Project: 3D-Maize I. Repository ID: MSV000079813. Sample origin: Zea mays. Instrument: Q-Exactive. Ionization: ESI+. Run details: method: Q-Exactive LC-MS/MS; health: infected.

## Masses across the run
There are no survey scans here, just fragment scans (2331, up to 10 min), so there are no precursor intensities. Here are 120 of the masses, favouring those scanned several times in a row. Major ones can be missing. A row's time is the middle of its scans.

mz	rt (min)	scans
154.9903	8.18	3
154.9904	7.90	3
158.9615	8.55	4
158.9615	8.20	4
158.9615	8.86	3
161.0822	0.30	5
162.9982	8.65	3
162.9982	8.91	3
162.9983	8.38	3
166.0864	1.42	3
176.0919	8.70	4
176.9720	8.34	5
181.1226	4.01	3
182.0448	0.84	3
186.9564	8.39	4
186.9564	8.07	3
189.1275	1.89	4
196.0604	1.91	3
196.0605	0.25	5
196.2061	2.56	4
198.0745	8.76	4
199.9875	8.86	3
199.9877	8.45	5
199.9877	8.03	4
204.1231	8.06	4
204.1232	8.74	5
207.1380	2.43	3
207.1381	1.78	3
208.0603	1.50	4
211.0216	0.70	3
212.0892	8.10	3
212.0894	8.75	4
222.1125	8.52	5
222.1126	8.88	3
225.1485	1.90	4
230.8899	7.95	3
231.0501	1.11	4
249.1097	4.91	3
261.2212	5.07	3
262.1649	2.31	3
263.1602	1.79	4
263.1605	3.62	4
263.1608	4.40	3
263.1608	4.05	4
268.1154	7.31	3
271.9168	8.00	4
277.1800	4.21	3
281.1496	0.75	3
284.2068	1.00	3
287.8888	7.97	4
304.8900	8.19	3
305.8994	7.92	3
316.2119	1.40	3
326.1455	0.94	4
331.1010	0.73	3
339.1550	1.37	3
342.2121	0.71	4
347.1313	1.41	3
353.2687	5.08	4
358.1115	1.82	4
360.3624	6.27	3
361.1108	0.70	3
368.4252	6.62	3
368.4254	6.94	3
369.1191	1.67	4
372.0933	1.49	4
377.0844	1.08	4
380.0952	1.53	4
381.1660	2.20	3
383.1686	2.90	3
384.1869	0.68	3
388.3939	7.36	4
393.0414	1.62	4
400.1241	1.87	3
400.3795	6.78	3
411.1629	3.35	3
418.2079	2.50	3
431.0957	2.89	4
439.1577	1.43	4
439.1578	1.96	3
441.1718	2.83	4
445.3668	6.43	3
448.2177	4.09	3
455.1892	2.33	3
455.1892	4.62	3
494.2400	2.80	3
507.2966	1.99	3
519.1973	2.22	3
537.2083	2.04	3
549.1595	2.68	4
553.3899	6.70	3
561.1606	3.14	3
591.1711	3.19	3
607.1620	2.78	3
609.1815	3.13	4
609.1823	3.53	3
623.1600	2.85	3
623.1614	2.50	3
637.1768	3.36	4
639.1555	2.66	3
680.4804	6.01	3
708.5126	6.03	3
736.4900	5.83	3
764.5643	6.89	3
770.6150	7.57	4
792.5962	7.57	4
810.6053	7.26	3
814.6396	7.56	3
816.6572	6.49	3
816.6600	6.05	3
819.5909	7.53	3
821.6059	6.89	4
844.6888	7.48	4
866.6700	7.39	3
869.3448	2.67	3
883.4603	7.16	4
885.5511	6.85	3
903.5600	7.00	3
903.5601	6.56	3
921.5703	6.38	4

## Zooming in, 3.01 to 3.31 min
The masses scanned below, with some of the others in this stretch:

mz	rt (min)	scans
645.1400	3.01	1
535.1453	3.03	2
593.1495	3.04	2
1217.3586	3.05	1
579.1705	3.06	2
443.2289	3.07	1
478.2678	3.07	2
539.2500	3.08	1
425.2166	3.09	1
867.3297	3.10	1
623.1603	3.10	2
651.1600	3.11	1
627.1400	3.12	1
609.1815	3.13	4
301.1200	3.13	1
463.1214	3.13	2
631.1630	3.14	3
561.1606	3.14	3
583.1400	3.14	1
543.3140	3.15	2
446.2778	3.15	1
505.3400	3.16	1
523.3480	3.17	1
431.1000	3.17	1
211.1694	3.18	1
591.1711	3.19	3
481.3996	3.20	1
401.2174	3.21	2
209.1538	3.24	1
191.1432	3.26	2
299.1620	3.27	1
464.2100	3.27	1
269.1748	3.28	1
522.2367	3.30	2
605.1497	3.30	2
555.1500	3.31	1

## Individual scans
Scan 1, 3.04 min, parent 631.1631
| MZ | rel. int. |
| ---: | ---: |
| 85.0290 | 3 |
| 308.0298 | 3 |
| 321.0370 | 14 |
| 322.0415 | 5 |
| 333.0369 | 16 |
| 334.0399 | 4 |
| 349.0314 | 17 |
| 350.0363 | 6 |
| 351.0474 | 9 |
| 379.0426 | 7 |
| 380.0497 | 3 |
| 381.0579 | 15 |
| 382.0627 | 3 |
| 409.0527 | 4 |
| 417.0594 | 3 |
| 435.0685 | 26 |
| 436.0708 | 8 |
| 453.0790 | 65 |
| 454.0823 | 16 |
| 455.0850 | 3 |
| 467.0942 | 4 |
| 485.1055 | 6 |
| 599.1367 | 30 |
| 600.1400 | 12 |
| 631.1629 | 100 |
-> Tentatively COc1cc2oc(-c3ccc(O)c(O)c3)cc(=O)c2c(O)c1C1OC(CO)C(O)C(O)C1OC1OC(C)C(O)C(O)C1O or a related isomer (C28H32O15, [M+Na]+).
Peaks: 631.1629: C28H32NaO15+ precursor; 599.1367: C27H28NaO14+ (CH4O lost); 485.1055: C22H22NaO11+ (C6H10O4 lost); 467.0942: C22H20NaO10+ (C6H12O5 lost); 453.0790: C21H18NaO10+ (C7H14O5 lost); 435.0685: C21H16NaO9+ (C7H16O6 lost); 409.0527: C19H14NaO9+; 381.0579: C18H14NaO8+; 379.0426: C18H12NaO8+; 351.0474: C17H12NaO7+; 349.0314: C17H10NaO7+; 333.0369: C17H10NaO6+; 321.0370: C16H10NaO6+; 85.0290: C4H5O2+

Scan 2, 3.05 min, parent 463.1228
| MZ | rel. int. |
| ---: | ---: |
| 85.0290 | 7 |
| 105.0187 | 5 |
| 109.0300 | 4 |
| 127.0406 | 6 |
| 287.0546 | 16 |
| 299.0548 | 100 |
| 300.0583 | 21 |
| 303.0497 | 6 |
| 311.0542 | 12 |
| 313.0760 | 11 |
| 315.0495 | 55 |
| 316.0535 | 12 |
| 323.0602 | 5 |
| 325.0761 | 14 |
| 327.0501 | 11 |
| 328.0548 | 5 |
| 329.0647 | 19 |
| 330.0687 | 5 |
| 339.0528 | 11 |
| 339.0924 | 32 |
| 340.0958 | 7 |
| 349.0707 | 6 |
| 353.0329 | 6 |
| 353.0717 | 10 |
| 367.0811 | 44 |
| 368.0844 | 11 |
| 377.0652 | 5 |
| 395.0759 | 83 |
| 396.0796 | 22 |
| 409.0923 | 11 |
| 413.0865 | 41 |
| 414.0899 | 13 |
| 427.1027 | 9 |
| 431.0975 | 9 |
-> Composition C22H23O11+; not identified further.
Peaks: 431.0975: C21H19O10+ (CH4O lost); 427.1027: C22H19O9+ (2 H2O lost); 413.0865: C21H17O9+; 409.0923: C22H17O8+ (3 H2O lost); 395.0759: C21H15O8+; 377.0652: C21H13O7+; 367.0811: C20H15O7+; 349.0707: C20H13O6+; 329.0647: C17H13O7+ (C5H10O4 lost); 327.0501: C17H11O7+ (C5H12O4 lost); 325.0761: C11H17O11+ (C11H6 lost); 323.0602: C11H15O11+ (C11H8 lost); 315.0495: C16H11O7+ (C6H12O4 lost); 313.0760: C10H17O11+ (C12H6 lost); 311.0542: C17H11O6+ (C5H12O5 lost); 303.0497: C15H11O7+ (C7H12O4 lost); 299.0548: C16H11O6+ (C6H12O5 lost); 287.0546: C15H11O6+ (C7H12O5 lost); 105.0187: C3H5O4+; 85.0290: C4H5O2+

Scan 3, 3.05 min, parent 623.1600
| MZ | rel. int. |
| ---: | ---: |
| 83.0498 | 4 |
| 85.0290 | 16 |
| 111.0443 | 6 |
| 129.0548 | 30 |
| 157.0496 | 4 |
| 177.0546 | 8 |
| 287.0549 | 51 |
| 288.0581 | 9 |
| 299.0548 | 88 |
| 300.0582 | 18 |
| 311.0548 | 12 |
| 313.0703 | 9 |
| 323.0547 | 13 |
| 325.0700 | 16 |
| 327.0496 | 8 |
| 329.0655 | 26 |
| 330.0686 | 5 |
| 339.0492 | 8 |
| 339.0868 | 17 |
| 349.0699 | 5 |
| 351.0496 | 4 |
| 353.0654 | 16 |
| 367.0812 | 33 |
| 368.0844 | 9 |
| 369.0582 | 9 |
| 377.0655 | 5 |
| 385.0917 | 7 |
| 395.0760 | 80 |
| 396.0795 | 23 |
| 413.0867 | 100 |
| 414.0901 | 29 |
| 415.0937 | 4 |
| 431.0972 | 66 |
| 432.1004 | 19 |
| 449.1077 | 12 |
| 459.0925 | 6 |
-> Ion C28H31O16+, likely [M+H]+ of C28H30O16; structure open.
Peaks: 459.0925: C22H19O11+ (C6H12O5 lost); 449.1077: C21H21O11+ (C7H10O5 lost); 431.0972: C21H19O10+ (C7H12O6 lost); 413.0867: C21H17O9+; 395.0760: C21H15O8+; 385.0917: C20H17O8+; 367.0812: C20H15O7+; 353.0654: C19H13O7+; 351.0496: C19H11O7+; 349.0699: C20H13O6+; 339.0868: C19H15O6+; 339.0492: C18H11O7+; 329.0655: C17H13O7+; 327.0496: C17H11O7+; 325.0700: C18H13O6+; 323.0547: C18H11O6+; 313.0703: C17H13O6+; 311.0548: C17H11O6+; 299.0548: C16H11O6+; 287.0549: C15H11O6+; 177.0546: C10H9O3+; 157.0496: C7H9O4+; 129.0548: C6H9O3+; 111.0443: C6H7O2+; 85.0290: C4H5O2+; 83.0498: C5H7O+

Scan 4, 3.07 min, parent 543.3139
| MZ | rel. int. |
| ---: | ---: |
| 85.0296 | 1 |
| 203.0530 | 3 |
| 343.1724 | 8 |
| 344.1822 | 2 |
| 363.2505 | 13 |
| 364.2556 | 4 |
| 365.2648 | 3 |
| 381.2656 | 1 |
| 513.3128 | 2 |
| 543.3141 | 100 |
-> Ion C26H48NaO10+, likely [M+Na]+ of C26H48O10; structure open.
Peaks: 543.3141: C26H48NaO10+ precursor; 381.2656: C22H37O5+; 363.2505: C20H36NaO4+ (C6H12O6 lost); 343.1724: C15H28NaO7+; 203.0530: C6H12NaO6+; 85.0296: C4H5O2+

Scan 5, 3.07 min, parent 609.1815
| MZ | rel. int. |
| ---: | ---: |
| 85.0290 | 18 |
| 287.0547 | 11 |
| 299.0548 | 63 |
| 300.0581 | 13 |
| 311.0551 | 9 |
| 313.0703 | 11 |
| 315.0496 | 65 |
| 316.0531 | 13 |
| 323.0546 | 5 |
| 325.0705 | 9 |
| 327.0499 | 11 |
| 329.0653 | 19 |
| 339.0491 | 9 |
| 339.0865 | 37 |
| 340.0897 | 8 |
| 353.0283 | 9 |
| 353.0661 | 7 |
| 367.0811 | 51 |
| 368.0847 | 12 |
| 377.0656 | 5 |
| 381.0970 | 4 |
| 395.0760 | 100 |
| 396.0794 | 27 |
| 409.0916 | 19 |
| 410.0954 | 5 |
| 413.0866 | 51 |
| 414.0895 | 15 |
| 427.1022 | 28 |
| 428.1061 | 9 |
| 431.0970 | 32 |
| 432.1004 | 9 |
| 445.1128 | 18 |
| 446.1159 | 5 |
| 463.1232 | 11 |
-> Appears at about the same time as scan 1, and together they fit one molecule, C28H32O15, as [M+Na]+ there and [M+H]+ here. The ion is then C28H33O15+.
Peaks: 463.1232: C22H23O11+ (C6H10O4 lost); 445.1128: C22H21O10+ (C6H12O5 lost); 431.0970: C21H19O10+ (C7H14O5 lost); 427.1022: C22H19O9+ (C6H14O6 lost); 413.0866: C21H17O9+ (C7H16O6 lost); 381.0970: C21H17O7+; 367.0811: C20H15O7+; 353.0661: C19H13O7+; 339.0865: C19H15O6+; 339.0491: C18H11O7+; 329.0653: C17H13O7+; 327.0499: C17H11O7+; 325.0705: C18H13O6+; 323.0546: C18H11O6+; 315.0496: C16H11O7+; 313.0703: C17H13O6+; 311.0551: C17H11O6+; 299.0548: C16H11O6+; 287.0547: C15H11O6+; 85.0290: C4H5O2+

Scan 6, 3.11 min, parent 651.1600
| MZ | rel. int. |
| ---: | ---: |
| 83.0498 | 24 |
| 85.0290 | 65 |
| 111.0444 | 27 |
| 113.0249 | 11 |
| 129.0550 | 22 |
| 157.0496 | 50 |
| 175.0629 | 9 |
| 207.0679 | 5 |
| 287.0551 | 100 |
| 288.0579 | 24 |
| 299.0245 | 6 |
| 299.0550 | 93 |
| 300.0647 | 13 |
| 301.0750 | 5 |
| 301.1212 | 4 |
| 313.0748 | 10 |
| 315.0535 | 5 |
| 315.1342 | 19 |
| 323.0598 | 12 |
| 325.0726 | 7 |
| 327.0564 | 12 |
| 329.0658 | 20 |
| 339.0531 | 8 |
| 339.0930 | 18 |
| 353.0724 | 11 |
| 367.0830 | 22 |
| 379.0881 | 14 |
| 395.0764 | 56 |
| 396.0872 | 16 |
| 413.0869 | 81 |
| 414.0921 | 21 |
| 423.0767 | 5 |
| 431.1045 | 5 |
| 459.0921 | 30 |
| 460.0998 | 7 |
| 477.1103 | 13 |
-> Ion C29H31O17+, likely [M+H]+ of C29H30O17; structure open.
Peaks: 459.0921: C22H19O11+ (C7H12O6 lost); 431.1045: C14H23O15+; 423.0767: C15H19O14+; 413.0869: C21H17O9+; 395.0764: C21H15O8+; 379.0881: C14H19O12+; 367.0830: C20H15O7+; 353.0724: C12H17O12+; 339.0930: C12H19O11+; 329.0658: C17H13O7+; 327.0564: C10H15O12+; 325.0726: C18H13O6+; 323.0598: C11H15O11+; 300.0647: C16H12O6+•; 299.0550: C16H11O6+; 299.0245: C8H11O12+; 287.0551: C15H11O6+; 157.0496: C7H9O4+; 129.0550: C6H9O3+; 111.0444: C6H7O2+; 85.0290: C4H5O2+; 83.0498: C5H7O+

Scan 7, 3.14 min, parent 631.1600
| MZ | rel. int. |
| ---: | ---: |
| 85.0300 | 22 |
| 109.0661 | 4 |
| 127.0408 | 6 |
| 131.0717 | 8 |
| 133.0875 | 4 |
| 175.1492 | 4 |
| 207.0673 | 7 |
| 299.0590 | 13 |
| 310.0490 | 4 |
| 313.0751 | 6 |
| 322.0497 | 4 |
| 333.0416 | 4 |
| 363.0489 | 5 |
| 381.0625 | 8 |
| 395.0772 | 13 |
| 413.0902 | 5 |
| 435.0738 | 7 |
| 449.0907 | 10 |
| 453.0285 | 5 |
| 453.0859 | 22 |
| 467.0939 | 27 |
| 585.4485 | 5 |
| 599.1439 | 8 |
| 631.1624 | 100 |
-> Ion C28H32NaO15+, likely [M+Na]+ of C28H32O15; structure open.
Peaks: 631.1624: C28H32NaO15+ precursor; 467.0939: C22H20NaO10+ (C6H12O5 lost); 453.0859: C14H22NaO15+ (C14H10 lost); 453.0285: C16H14NaO14+ (C12H18O lost); 449.0907: C15H22NaO14+ (C13H10O lost); 435.0738: C14H20NaO14+ (C14H12O lost); 413.0902: C12H22NaO14+; 395.0772: C21H15O8+; 381.0625: C20H13O8+; 363.0489: C18H12NaO7+; 313.0751: C8H18NaO11+; 310.0490: C17H10O6+•; 299.0590: C7H16NaO11+; 175.1492: C13H19+

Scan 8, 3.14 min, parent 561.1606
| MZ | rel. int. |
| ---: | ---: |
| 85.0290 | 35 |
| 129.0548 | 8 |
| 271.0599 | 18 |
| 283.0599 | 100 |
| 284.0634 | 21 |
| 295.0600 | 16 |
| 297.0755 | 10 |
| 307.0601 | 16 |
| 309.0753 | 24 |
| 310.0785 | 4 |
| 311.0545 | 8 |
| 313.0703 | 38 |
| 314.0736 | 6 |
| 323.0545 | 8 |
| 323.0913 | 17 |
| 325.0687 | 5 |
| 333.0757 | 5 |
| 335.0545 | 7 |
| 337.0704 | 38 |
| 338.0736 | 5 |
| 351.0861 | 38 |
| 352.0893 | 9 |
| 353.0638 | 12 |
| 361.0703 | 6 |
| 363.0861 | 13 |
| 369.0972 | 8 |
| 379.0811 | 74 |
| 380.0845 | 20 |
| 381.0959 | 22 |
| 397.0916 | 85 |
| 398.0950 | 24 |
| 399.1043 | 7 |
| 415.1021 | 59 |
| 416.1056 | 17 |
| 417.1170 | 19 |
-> cassiaoccidentalin A, CC1OC(c2c(O)cc3oc(-c4ccc(O)cc4)cc(=O)c3c2O)C(OC2OC(C)C(O)C(O)C2O)C(=O)C1O or a close isomer (C27H28O13, [M+H]+).
Peaks: 417.1170: C21H21O9+ (C6H8O4 lost); 415.1021: C21H19O9+ (C6H10O4 lost); 397.0916: C21H17O8+ (C6H12O5 lost); 381.0959: C21H17O7+ (C6H12O6 lost); 379.0811: C21H15O7+ (C6H14O6 lost); 369.0972: C20H17O7+ (C7H12O6 lost); 363.0861: C21H15O6+ (C6H14O7 lost); 351.0861: C20H15O6+; 337.0704: C19H13O6+; 335.0545: C19H11O6+; 333.0757: C20H13O5+; 323.0913: C19H15O5+; 323.0545: C18H11O6+; 313.0703: C17H13O6+; 311.0545: C17H11O6+; 309.0753: C18H13O5+; 307.0601: C18H11O5+; 297.0755: C17H13O5+; 295.0600: C17H11O5+; 283.0599: C16H11O5+; 271.0599: C15H11O5+; 129.0548: C6H9O3+; 85.0290: C4H5O2+
Structure candidates for C27H28O13 [M+H]+, most likely first: cassiaoccidentalin A, CC1OC(c2c(O)cc3oc(-c4ccc(O)cc4)cc(=O)c3c2O)C(OC2OC(C)C(O)C(O)C2O)C(=O)C1O, p=0.17; CC1OC(c2c(O)cc(O)c3c(=O)cc(-c4ccc(O)cc4)oc23)C(OC2OC(C)C(O)C(O)C2O)C(=O)C1O, p=0.04; none of these, p=0.79

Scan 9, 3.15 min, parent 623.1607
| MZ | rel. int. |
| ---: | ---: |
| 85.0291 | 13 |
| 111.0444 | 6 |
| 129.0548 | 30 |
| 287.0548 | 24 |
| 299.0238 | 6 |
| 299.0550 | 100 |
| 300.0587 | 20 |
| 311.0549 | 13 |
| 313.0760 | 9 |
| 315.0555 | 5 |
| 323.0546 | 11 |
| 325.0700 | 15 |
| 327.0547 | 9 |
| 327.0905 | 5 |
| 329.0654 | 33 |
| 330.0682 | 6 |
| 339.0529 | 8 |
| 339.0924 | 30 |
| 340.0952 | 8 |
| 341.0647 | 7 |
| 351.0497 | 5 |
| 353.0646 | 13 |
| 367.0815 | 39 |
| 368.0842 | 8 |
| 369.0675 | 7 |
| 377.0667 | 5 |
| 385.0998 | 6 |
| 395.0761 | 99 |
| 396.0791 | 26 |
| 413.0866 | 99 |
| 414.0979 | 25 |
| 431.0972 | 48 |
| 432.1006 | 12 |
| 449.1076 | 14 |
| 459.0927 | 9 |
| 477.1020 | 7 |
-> Ion C28H31O16+, likely [M+H]+ of C28H30O16; structure open.
Peaks: 477.1020: C22H21O12+ (C6H10O4 lost); 459.0927: C22H19O11+ (C6H12O5 lost); 449.1076: C21H21O11+ (C7H10O5 lost); 431.0972: C21H19O10+ (C7H12O6 lost); 413.0866: C21H17O9+; 395.0761: C21H15O8+; 385.0998: C13H21O13+; 369.0675: C12H17O13+; 367.0815: C20H15O7+; 353.0646: C19H13O7+; 351.0497: C19H11O7+; 341.0647: C18H13O7+; 339.0924: C12H19O11+; 329.0654: C17H13O7+; 327.0547: C10H15O12+; 325.0700: C18H13O6+; 323.0546: C18H11O6+; 315.0555: C9H15O12+; 313.0760: C10H17O11+; 311.0549: C17H11O6+; 299.0550: C16H11O6+; 299.0238: C8H11O12+; 287.0548: C15H11O6+; 129.0548: C6H9O3+; 111.0444: C6H7O2+; 85.0291: C4H5O2+

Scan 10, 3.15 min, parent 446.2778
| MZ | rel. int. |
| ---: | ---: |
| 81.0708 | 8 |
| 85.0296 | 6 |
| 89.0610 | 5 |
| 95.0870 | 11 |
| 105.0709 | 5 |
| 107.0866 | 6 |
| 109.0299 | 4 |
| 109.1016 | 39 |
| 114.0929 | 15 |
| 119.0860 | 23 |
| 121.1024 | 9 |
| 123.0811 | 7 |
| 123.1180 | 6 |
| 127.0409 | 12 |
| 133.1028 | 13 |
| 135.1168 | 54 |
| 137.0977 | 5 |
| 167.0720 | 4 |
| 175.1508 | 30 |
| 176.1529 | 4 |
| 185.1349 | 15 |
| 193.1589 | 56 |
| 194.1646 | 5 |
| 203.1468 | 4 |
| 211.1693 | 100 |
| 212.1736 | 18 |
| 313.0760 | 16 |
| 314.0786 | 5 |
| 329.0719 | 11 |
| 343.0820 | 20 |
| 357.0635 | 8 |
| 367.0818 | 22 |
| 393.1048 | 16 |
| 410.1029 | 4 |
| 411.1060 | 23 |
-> Small ions: 135.1168 C10H15+, 123.1180 C9H15+, 123.0811 C8H11O+, 119.0860 C9H11+, 109.1016 C8H13+, 107.0866 C8H11+, 105.0709 C8H9+, 81.0708 C6H9+.

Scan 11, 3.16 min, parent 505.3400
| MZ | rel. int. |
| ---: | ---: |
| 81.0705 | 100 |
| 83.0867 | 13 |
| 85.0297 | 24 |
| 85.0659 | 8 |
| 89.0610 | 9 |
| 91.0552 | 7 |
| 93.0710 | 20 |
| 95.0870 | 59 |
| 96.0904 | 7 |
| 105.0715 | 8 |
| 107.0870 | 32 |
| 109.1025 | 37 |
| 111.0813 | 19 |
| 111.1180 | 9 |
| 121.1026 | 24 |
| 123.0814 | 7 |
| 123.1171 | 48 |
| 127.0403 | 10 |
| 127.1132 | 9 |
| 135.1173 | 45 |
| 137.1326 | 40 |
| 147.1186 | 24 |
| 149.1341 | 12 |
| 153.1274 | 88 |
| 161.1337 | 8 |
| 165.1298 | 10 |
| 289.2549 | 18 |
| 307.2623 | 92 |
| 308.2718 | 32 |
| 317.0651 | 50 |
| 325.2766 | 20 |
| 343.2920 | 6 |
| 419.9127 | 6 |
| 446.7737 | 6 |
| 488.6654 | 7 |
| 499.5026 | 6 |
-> Mass differences fit C6H12O6 to 325.2766. Small ions: 161.1337 C12H17+, 137.1326 C10H17+, 135.1173 C10H15+, 123.1171 C9H15+, 123.0814 C8H11O+, 111.0813 C7H11O+, 91.0552 C7H7+, 81.0705 C6H9+.

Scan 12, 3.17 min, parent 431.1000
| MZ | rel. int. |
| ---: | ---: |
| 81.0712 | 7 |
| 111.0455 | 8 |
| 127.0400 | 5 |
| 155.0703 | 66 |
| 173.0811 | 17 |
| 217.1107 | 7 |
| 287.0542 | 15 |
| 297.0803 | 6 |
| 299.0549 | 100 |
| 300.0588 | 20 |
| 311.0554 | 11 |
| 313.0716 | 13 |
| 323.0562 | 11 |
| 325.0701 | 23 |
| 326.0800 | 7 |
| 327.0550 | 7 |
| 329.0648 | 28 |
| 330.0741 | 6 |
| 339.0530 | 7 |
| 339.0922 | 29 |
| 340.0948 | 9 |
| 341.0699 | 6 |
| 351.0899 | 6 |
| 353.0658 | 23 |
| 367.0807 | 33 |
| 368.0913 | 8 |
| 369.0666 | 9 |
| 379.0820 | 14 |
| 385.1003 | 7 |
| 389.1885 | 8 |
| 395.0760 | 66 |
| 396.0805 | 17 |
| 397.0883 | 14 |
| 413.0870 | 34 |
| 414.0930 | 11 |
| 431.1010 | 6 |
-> Composition C21H19O10+; not identified further. Possibly formed in the source.
Peaks: 431.1010: C21H19O10+ precursor; 413.0870: C21H17O9+ (H2O lost); 395.0760: C21H15O8+ (2 H2O lost); 367.0807: C20H15O7+ (CH2O2 + H2O lost); 353.0658: C19H13O7+ (C2H6O3 lost); 329.0648: C17H13O7+ (C4H6O3 lost); 325.0701: C18H13O6+ (C3H6O4 lost); 323.0562: C18H11O6+ (C3H8O4 lost); 313.0716: C17H13O6+ (C4H6O4 lost); 311.0554: C17H11O6+ (C4H8O4 lost); 299.0549: C16H11O6+ (C5H8O4 lost); 287.0542: C15H11O6+ (C6H8O4 lost); 155.0703: C8H11O3+; 127.0400: C6H7O3+

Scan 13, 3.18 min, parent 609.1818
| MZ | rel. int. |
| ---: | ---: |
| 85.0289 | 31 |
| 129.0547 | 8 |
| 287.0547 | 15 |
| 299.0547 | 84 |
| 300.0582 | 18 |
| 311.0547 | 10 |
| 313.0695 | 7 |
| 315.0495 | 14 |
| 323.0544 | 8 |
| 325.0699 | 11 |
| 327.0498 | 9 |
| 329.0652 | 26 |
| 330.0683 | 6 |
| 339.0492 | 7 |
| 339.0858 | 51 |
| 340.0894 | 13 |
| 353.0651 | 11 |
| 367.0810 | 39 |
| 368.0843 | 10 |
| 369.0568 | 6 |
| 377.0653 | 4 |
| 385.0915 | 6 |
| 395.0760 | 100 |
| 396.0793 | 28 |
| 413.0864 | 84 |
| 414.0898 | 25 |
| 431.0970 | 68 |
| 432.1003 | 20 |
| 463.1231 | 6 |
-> Comes out with scan 1, and the two masses fit one molecule, C28H32O15, as [M+Na]+ there and [M+H]+ here. So this ion is probably C28H33O15+.
Peaks: 463.1231: C22H23O11+ (C6H10O4 lost); 431.0970: C21H19O10+ (C7H14O5 lost); 413.0864: C21H17O9+ (C7H16O6 lost); 385.0915: C20H17O8+; 367.0810: C20H15O7+; 353.0651: C19H13O7+; 339.0858: C19H15O6+; 339.0492: C18H11O7+; 329.0652: C17H13O7+; 327.0498: C17H11O7+; 325.0699: C18H13O6+; 323.0544: C18H11O6+; 315.0495: C16H11O7+; 311.0547: C17H11O6+; 299.0547: C16H11O6+; 287.0547: C15H11O6+; 129.0547: C6H9O3+; 85.0289: C4H5O2+

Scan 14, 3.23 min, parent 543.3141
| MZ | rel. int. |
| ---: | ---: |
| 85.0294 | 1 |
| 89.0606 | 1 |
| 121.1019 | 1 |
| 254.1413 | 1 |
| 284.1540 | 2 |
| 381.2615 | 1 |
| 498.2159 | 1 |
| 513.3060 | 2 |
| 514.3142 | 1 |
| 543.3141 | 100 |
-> Ion C26H48NaO10+, likely [M+Na]+ of C26H48O10; structure open. A better scan would help confirm this.
Peaks: 543.3141: C26H48NaO10+ precursor; 513.3060: C25H46NaO9+ (CH2O lost); 381.2615: C20H38NaO5+ (C6H10O5 lost); 121.1019: C9H13+; 89.0606: C4H9O2+; 85.0294: C4H5O2+

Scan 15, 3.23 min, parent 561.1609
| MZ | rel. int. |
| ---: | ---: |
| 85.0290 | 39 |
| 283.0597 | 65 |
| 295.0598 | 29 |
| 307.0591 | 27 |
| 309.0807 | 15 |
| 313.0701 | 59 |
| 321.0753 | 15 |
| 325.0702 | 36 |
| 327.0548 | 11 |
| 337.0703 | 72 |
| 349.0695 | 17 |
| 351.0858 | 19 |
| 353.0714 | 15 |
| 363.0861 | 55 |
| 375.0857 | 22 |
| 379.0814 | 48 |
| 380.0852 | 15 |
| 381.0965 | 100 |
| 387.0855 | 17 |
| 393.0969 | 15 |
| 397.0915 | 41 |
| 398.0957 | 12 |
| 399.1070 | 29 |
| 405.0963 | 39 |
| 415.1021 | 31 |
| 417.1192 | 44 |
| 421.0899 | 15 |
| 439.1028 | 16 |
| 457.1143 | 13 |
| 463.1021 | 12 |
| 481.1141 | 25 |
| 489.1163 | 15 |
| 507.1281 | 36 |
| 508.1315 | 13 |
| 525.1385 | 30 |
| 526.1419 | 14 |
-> Ion C27H29O13+, likely [M+H]+ of C27H28O13; structure open.
Peaks: 525.1385: C27H25O11+ (2 H2O lost); 507.1281: C27H23O10+ (3 H2O lost); 481.1141: C25H21O10+; 463.1021: C25H19O9+; 457.1143: C23H21O10+ (C4H8O3 lost); 439.1028: C23H19O9+ (C4H10O4 lost); 417.1192: C21H21O9+ (C6H8O4 lost); 415.1021: C21H19O9+ (C6H10O4 lost); 399.1070: C21H19O8+ (C6H10O5 lost); 397.0915: C21H17O8+ (C6H12O5 lost); 393.0969: C22H17O7+ (C5H12O6 lost); 381.0965: C21H17O7+ (C6H12O6 lost); 379.0814: C21H15O7+ (C6H14O6 lost); 363.0861: C21H15O6+ (C6H14O7 lost); 353.0714: C12H17O12+; 351.0858: C20H15O6+; 349.0695: C20H13O6+; 337.0703: C19H13O6+; 327.0548: C10H15O12+; 325.0702: C18H13O6+; 321.0753: C19H13O5+; 313.0701: C17H13O6+; 309.0807: C11H17O10+; 307.0591: C18H11O5+; 295.0598: C17H11O5+; 283.0597: C16H11O5+; 85.0290: C4H5O2+

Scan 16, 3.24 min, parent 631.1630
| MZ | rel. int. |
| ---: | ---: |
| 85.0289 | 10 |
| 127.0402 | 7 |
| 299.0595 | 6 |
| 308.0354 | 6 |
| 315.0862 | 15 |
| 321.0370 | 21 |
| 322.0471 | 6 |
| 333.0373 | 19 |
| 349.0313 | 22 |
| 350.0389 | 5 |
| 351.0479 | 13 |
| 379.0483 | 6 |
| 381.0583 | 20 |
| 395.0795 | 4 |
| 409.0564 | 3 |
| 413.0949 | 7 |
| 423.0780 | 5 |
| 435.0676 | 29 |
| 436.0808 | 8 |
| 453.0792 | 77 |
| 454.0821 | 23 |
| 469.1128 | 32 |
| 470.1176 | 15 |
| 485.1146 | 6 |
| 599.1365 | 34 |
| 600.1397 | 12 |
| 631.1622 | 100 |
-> Ion C28H32NaO15+, likely [M+Na]+ of C28H32O15; structure open.
Peaks: 631.1622: C28H32NaO15+ precursor; 599.1365: C27H28NaO14+ (CH4O lost); 469.1128: C22H22NaO10+ (C6H10O5 lost); 453.0792: C21H18NaO10+ (C7H14O5 lost); 435.0676: C21H16NaO9+ (C7H16O6 lost); 423.0780: C15H19O14+; 413.0949: C14H21O14+; 395.0795: C12H20NaO13+; 381.0583: C18H14NaO8+; 379.0483: C11H16NaO13+; 351.0479: C17H12NaO7+; 349.0313: C17H10NaO7+; 333.0373: C17H10NaO6+; 321.0370: C16H10NaO6+; 299.0595: C7H16NaO11+; 127.0402: C6H7O3+; 85.0289: C4H5O2+

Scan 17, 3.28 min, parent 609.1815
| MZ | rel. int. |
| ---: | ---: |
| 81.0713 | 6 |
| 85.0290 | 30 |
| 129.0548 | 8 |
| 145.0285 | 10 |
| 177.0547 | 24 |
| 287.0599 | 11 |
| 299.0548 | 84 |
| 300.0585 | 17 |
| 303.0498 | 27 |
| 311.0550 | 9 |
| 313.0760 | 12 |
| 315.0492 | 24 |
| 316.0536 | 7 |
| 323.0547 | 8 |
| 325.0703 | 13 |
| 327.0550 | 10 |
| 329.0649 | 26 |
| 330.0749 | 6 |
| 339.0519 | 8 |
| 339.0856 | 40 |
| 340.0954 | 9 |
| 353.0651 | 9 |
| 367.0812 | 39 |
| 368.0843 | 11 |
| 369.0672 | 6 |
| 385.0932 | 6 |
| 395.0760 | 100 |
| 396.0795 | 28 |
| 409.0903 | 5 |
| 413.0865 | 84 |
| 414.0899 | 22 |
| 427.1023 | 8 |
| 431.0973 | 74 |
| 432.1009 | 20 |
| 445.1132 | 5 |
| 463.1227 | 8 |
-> This mass peaks at the same time as that of scan 1, and together they fit one molecule, C28H32O15, as [M+Na]+ there and [M+H]+ here. That would make the ion C28H33O15+.
Peaks: 463.1227: C22H23O11+ (C6H10O4 lost); 445.1132: C22H21O10+ (C6H12O5 lost); 431.0973: C21H19O10+ (C7H14O5 lost); 427.1023: C22H19O9+ (C6H14O6 lost); 413.0865: C21H17O9+ (C7H16O6 lost); 385.0932: C20H17O8+; 369.0672: C12H17O13+; 367.0812: C20H15O7+; 353.0651: C19H13O7+; 339.0856: C19H15O6+; 339.0519: C18H11O7+; 329.0649: C17H13O7+; 327.0550: C10H15O12+; 325.0703: C18H13O6+; 323.0547: C18H11O6+; 315.0492: C16H11O7+; 313.0760: C10H17O11+; 311.0550: C17H11O6+; 303.0498: C15H11O7+; 299.0548: C16H11O6+; 287.0599: C8H15O11+; 177.0547: C10H9O3+; 145.0285: C9H5O2+; 129.0548: C6H9O3+; 85.0290: C4H5O2+

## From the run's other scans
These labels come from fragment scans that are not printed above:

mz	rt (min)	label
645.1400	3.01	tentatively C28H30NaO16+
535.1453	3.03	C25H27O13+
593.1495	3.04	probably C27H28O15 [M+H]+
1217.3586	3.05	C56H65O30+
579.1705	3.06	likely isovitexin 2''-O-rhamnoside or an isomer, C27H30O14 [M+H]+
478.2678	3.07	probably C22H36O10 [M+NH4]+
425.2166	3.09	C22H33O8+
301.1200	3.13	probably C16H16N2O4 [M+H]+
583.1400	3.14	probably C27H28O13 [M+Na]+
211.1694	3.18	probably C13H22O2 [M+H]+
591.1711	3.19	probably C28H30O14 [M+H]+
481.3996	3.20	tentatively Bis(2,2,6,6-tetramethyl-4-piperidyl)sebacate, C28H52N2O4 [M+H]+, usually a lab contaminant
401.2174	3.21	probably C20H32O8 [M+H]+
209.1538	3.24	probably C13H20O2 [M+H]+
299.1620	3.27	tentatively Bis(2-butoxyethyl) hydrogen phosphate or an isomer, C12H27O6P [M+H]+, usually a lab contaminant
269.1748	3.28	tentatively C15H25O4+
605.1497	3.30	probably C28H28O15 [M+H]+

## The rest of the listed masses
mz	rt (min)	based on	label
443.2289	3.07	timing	probably [M+H-H2O]+ of the molecule that gives 478.2678 (C22H36O10)
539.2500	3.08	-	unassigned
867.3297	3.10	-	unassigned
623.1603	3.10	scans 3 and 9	probably C28H30O16 [M+H]+
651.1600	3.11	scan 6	probably C29H30O17 [M+H]+
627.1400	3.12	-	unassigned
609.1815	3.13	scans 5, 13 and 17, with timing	probably [M+H]+ of the molecule that gives 631.1630 (C28H32O15)
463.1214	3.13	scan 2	C22H23O11+
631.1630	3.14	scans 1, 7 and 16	tentatively COc1cc2oc(-c3ccc(O)c(O)c3)cc(=O)c2c(O)c1C1OC(CO)C(O)C(O)C1OC1OC(C)C(O)C(O)C1O or an isomer, C28H32O15 [M+Na]+
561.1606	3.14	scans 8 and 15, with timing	cassiaoccidentalin A or an isomer, C27H28O13 [M+H]+, though it may just be [M+H-H2O]+ of the molecule that gives 579.1705 (likely isovitexin 2''-O-rhamnoside or an isomer)
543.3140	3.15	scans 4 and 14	probably C26H48O10 [M+Na]+
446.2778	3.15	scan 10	unassigned
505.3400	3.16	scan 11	unassigned
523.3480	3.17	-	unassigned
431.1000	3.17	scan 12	C21H19O10+
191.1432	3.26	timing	probably [M+H-H2O]+ of the molecule that gives 209.1538 (C13H20O2)
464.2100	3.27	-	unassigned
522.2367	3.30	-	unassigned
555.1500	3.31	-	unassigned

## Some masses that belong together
- At 3.07 min, 2 masses probably come from one molecule, C22H36O10: 478.2678 [M+NH4]+ and 443.2289 [M+H-H2O]+.
- At 3.14 min, 2 masses probably come from one molecule, tentatively COc1cc2oc(-c3ccc(O)c(O)c3)cc(=O)c2c(O)c1C1OC(CO)C(O)C(O)C1OC1OC(C)C(O)C(O)C1O or an isomer (C28H32O15): 631.1630 [M+Na]+ and 609.1815 [M+H]+.
- At 3.24 min, 2 masses probably come from one molecule, C13H20O2: 209.1538 [M+H]+ and 191.1432 [M+H-H2O]+.